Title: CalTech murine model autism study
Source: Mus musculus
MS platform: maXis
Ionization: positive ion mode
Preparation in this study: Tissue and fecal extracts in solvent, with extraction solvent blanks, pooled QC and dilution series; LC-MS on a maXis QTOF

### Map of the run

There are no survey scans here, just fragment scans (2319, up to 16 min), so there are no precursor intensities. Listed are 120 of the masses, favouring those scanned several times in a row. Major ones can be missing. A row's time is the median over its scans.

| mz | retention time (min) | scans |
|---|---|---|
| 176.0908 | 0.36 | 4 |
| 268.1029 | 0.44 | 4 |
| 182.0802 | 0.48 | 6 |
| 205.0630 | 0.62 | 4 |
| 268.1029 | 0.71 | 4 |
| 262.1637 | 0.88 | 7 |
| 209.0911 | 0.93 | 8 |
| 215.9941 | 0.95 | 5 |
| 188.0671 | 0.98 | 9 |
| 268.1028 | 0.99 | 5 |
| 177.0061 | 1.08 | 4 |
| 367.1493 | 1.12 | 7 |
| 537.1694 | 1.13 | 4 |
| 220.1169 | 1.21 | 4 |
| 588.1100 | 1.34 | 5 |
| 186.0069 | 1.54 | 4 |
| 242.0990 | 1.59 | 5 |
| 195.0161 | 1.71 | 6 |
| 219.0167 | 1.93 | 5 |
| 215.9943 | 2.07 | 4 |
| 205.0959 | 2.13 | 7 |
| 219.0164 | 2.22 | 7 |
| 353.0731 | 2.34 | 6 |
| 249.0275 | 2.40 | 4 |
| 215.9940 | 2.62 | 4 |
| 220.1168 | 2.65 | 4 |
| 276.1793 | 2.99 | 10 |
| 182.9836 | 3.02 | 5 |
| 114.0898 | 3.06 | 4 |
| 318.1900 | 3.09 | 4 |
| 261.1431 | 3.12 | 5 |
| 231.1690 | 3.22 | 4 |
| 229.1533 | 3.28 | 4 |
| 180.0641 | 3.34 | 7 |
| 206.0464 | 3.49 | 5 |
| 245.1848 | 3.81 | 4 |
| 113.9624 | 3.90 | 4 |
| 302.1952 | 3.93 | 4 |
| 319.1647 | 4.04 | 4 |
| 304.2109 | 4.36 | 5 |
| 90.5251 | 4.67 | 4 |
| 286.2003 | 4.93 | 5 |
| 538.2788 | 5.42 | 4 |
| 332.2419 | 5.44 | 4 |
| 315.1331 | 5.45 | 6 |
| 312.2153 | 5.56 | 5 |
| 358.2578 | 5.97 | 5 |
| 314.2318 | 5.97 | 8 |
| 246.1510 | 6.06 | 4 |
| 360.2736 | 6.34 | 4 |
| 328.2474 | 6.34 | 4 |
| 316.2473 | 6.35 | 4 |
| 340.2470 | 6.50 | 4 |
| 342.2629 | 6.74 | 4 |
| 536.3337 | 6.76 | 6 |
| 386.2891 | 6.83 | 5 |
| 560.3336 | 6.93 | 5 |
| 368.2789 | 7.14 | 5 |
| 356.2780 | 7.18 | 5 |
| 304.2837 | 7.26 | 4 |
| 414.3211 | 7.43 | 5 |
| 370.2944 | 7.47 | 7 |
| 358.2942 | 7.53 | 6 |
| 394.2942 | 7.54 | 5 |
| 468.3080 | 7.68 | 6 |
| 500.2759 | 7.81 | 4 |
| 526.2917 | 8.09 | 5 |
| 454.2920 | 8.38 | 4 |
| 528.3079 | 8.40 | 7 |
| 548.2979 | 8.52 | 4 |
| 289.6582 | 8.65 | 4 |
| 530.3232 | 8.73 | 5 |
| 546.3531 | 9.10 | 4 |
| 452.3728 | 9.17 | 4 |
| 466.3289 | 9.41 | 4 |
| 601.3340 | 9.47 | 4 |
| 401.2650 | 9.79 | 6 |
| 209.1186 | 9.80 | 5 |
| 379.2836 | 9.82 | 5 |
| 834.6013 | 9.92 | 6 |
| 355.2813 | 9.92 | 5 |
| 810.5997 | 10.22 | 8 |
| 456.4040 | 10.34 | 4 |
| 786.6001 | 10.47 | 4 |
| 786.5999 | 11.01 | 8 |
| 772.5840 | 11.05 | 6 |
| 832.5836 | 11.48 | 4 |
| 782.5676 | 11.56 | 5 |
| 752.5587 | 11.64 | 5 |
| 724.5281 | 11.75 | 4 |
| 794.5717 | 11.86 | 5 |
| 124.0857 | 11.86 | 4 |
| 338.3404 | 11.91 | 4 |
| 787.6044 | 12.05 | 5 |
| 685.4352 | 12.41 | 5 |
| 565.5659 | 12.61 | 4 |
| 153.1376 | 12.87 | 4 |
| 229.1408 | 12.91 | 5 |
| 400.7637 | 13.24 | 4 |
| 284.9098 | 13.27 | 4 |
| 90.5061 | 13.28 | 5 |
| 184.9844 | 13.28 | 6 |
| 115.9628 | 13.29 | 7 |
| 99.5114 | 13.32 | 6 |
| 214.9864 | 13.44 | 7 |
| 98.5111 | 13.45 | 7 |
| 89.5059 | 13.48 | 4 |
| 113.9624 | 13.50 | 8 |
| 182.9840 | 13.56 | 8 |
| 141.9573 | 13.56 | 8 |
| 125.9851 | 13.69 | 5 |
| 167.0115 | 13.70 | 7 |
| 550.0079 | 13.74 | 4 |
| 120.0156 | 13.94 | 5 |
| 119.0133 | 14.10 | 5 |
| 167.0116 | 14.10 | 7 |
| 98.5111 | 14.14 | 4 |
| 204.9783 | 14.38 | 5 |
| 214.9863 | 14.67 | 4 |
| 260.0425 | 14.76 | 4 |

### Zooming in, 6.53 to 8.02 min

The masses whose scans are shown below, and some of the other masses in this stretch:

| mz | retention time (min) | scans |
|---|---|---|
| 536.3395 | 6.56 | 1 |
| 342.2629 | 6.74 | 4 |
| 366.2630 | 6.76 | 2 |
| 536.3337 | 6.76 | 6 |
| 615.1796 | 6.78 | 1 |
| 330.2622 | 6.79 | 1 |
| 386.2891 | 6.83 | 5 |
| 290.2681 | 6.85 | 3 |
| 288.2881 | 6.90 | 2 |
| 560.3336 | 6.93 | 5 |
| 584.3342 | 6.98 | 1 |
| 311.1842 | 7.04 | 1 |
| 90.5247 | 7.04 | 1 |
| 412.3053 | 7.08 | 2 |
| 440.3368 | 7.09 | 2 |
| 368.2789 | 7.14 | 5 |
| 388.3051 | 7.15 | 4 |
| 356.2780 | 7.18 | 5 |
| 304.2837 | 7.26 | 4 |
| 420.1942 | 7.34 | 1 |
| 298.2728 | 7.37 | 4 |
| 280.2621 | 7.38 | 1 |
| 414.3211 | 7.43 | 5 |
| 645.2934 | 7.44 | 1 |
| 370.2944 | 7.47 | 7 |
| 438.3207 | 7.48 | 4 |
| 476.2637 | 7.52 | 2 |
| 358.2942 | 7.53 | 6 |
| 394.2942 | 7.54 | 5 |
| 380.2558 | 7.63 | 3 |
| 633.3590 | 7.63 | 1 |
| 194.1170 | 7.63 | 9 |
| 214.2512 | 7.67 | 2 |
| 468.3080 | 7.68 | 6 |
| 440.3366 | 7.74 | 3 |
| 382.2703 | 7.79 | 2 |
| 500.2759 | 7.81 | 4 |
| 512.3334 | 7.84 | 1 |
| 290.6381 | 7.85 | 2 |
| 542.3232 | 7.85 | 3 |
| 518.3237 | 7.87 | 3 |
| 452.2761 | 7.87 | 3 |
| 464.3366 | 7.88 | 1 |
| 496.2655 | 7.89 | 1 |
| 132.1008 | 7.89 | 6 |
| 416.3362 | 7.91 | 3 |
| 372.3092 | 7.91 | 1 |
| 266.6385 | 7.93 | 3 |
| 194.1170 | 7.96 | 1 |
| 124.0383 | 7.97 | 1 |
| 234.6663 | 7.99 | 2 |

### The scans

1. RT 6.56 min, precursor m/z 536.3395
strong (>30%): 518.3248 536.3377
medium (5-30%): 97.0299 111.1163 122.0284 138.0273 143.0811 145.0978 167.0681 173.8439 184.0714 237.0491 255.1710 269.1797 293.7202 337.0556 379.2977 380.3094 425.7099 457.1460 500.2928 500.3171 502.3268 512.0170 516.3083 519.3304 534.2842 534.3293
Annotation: Losses from the precursor: H2O to 518.3248, 2 H2O to 500.3171. Fragments with one fitting formula: 111.1163 C8H15+.

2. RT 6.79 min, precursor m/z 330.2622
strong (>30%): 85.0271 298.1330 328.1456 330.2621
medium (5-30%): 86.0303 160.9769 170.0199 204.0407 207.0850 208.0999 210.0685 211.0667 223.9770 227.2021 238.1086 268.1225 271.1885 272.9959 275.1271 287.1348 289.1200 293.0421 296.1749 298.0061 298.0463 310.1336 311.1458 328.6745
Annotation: Losses from the precursor: C3H9N to 271.1885. Ion formula probably C18H36NO4+.

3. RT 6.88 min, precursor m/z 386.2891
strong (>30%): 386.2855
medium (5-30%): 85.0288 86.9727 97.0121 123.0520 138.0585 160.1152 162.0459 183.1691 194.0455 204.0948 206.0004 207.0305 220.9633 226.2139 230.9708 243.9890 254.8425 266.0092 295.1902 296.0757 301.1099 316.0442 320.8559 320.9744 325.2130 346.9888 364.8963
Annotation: Ion formula probably C21H40NO5+. A better scan would help confirm this.

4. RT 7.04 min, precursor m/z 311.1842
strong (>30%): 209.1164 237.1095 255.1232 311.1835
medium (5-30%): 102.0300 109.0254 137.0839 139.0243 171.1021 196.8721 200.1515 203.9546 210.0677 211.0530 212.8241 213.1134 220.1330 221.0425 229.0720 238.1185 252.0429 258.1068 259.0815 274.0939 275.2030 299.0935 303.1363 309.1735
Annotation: Ion formula probably C17H27O5+. Confidence 0.57.

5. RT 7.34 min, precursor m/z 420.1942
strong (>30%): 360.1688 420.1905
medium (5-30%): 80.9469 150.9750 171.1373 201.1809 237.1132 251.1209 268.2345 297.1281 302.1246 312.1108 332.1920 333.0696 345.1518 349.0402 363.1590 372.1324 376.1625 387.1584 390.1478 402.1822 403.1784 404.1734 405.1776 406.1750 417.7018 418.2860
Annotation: Losses from the precursor: H2O to 402.1822. Fragments with one fitting formula: 171.1373 C10H19O2+.

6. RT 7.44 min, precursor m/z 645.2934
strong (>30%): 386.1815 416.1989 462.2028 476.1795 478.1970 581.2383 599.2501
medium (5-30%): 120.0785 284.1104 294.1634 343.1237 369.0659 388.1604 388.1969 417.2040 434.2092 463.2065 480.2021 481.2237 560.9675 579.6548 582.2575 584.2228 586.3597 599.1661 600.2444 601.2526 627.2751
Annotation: Losses from the precursor: C2H6O to 599.2501.

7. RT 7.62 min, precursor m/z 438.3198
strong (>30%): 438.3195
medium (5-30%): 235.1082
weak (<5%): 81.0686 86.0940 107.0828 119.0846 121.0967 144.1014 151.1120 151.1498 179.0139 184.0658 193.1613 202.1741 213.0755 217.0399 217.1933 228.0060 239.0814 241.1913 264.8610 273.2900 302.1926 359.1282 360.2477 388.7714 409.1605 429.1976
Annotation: Ion formula probably C25H44NO5+. A better scan would help confirm this.

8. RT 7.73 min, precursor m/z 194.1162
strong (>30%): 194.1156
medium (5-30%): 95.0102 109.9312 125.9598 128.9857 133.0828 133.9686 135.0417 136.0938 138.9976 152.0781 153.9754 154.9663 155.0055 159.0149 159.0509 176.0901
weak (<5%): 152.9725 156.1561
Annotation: Losses from the precursor: C3H9N to 135.0417. Ion formula probably C11H16NO2+. A better scan would help confirm this.

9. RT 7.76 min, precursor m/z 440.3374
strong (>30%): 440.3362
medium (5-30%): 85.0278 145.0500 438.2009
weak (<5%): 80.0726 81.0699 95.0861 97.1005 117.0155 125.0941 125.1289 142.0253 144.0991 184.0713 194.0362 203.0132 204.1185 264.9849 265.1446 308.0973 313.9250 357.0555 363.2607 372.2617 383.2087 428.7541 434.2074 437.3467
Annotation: Assigned ions: 125.0941 C8H13O+, 97.1005 C7H13+, 85.0278 C4H5O2+, 81.0699 C6H9+. Ion formula probably C25H46NO5+.

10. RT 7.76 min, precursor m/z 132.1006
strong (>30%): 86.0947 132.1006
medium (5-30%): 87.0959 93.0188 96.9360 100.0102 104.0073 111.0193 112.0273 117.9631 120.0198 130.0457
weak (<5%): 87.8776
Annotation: Losses from the precursor: CH2O2 to 86.0947. Likely formula C6H13NO2 ([M+H]+, ion C6H14NO2+). Confidence 0.91. Class: Carboxylic acids and derivatives. A better scan would help confirm this.
Chance of each structure for C6H13NO2 [M+H]+:
0.16 Leucine, CC(C)CC(N)C(=O)O
0.03 Isoleucine, CCC(C)C(N)C(=O)O
0.81 not listed

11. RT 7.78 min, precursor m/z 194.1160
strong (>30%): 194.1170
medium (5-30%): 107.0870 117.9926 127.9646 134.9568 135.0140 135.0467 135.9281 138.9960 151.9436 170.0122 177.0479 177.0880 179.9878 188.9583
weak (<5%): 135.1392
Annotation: Losses from the precursor: NH3 to 177.0880. Ion formula probably C11H16NO2+. A better scan would help confirm this.

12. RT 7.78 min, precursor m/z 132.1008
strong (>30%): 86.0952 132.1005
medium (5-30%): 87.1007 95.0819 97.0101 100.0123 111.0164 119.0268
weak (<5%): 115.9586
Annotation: Losses from the precursor: CH2O2 to 86.0952. Likely formula C6H13NO2 ([M+H]+, ion C6H14NO2+). A better scan would help confirm this. Confidence 0.85.
Chance of each structure for C6H13NO2 [M+H]+:
0.43 Leucine, CC(C)CC(N)C(=O)O
0.06 Isoleucine, CCC(C)C(N)C(=O)O
0.51 not listed

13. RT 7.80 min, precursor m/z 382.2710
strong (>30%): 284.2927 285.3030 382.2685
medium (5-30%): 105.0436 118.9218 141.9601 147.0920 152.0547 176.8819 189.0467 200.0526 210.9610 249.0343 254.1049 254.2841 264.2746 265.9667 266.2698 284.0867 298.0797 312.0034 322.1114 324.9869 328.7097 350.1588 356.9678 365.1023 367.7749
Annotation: Losses from the precursor: H3PO4 to 284.2927. Tentatively the lipid SPBP 18:0;O2 (C18H40NO5P, [M+H]+).

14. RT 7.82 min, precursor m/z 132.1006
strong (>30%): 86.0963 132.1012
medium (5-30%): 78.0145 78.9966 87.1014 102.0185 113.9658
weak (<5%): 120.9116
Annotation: Likely formula C6H13NO2 ([M+H]+, ion C6H14NO2+). A better scan would help confirm this. Confidence 0.77.
Chance of each structure for C6H13NO2 [M+H]+:
0.43 Leucine, CC(C)CC(N)C(=O)O
0.06 Isoleucine, CCC(C)C(N)C(=O)O
0.51 not listed

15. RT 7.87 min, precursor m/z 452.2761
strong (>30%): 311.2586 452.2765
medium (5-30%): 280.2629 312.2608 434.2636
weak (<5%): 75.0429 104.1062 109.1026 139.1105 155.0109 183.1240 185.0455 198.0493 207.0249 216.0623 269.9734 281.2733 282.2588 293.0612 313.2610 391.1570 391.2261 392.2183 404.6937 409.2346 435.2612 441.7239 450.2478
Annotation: Losses from the precursor: H2O to 434.2636. Composition C21H43NO7P+; not identified further. A better scan would help confirm this.

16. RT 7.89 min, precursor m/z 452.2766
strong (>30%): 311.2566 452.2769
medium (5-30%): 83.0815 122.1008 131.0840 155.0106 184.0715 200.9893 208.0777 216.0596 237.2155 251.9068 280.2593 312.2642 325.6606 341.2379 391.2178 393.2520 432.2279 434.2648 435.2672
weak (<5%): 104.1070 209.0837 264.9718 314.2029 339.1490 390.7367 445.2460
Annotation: Losses from the precursor: H2O to 434.2648, C2H8NO4P to 311.2566. Ion formula probably C21H43NO7P+. A better scan would help confirm this. Confidence 0.73.

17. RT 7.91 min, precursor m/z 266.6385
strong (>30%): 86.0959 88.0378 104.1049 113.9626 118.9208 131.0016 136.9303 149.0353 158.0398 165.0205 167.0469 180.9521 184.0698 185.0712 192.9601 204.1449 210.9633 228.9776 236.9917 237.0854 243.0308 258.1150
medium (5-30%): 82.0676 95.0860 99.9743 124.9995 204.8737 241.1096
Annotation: Not annotated.

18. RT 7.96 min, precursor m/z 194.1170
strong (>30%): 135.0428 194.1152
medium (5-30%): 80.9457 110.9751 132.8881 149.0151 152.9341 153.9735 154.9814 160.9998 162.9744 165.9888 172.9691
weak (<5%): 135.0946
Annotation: Losses from the precursor: C3H9N to 135.0428. Ion formula probably C11H16NO2+.

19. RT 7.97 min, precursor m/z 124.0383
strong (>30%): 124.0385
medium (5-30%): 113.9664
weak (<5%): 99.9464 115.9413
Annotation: Ion formula probably C6H6NO2+. A better scan would help confirm this.

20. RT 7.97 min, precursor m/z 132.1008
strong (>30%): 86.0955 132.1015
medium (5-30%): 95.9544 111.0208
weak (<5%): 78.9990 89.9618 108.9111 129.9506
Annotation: Losses from the precursor: CH2O2 to 86.0955. Likely formula C6H13NO2 ([M+H]+, ion C6H14NO2+). Confidence 0.74. Class: Carboxylic acids and derivatives.
Chance of each structure for C6H13NO2 [M+H]+:
0.10 Isoleucine, CCC(C)C(N)C(=O)O
0.90 not listed

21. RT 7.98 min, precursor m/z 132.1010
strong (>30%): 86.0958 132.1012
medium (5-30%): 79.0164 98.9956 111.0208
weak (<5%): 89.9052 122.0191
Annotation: Losses from the precursor: CH2O2 to 86.0958. [M+H]+ of C6H13NO2; a weak lead is Leucine, CC(C)CC(N)C(=O)O or something close to it. Confidence 0.51. Class: Carboxylic acids and derivatives. A better scan would help confirm this.

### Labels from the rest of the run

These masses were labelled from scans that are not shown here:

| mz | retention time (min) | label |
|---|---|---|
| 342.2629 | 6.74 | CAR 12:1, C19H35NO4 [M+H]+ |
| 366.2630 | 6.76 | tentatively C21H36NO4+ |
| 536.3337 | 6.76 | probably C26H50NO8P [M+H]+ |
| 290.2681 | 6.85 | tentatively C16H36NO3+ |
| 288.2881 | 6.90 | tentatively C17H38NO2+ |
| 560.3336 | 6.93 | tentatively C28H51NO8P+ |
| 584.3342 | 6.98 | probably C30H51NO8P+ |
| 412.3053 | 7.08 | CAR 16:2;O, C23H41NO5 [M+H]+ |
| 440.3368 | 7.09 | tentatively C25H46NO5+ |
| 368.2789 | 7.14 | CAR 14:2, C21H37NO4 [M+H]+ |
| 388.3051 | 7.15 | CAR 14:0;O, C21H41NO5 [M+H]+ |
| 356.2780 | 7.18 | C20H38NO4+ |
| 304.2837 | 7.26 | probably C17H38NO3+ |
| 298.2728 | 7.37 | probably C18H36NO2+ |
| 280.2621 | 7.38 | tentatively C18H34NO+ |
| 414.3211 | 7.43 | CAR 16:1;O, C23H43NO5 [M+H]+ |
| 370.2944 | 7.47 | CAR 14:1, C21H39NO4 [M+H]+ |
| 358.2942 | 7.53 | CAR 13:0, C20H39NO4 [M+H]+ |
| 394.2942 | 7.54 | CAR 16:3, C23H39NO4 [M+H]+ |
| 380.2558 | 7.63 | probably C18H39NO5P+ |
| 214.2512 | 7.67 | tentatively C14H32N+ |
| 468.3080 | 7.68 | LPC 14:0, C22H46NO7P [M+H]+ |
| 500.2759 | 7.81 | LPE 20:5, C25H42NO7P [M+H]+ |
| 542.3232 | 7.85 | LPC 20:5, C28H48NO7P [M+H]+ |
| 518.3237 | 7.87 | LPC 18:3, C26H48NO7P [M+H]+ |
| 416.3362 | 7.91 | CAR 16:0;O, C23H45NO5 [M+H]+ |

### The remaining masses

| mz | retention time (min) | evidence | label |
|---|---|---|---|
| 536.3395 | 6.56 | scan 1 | no label |
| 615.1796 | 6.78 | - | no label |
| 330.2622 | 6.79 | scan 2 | tentatively C18H36NO4+ |
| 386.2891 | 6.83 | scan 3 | tentatively C21H40NO5+ |
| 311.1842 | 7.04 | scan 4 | tentatively C17H27O5+ |
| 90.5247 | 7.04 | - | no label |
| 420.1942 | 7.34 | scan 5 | no label |
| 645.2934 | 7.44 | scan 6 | no label |
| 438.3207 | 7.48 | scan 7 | tentatively C25H44NO5+ |
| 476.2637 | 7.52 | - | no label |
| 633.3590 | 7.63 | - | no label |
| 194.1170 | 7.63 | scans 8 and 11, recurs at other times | tentatively C11H16NO2+ (perhaps background, or a peak's tail) |
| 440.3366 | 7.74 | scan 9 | tentatively C25H46NO5+ |
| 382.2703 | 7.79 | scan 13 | tentatively SPBP 18:0;O2, C18H40NO5P [M+H]+ |
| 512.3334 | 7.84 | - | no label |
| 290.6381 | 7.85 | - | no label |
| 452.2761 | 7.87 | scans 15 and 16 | probably C21H43NO7P+ |
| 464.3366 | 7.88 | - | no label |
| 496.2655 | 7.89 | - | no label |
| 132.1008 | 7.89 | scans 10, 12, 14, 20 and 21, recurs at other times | tentatively Leucine or an isomer, C6H13NO2 [M+H]+ (perhaps background, or a peak's tail) |
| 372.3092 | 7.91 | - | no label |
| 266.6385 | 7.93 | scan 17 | no label |
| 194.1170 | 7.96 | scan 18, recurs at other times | tentatively C11H16NO2+ (perhaps background, or a peak's tail) |
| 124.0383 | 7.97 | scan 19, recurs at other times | tentatively C6H6NO2+ (perhaps background, or a peak's tail) |
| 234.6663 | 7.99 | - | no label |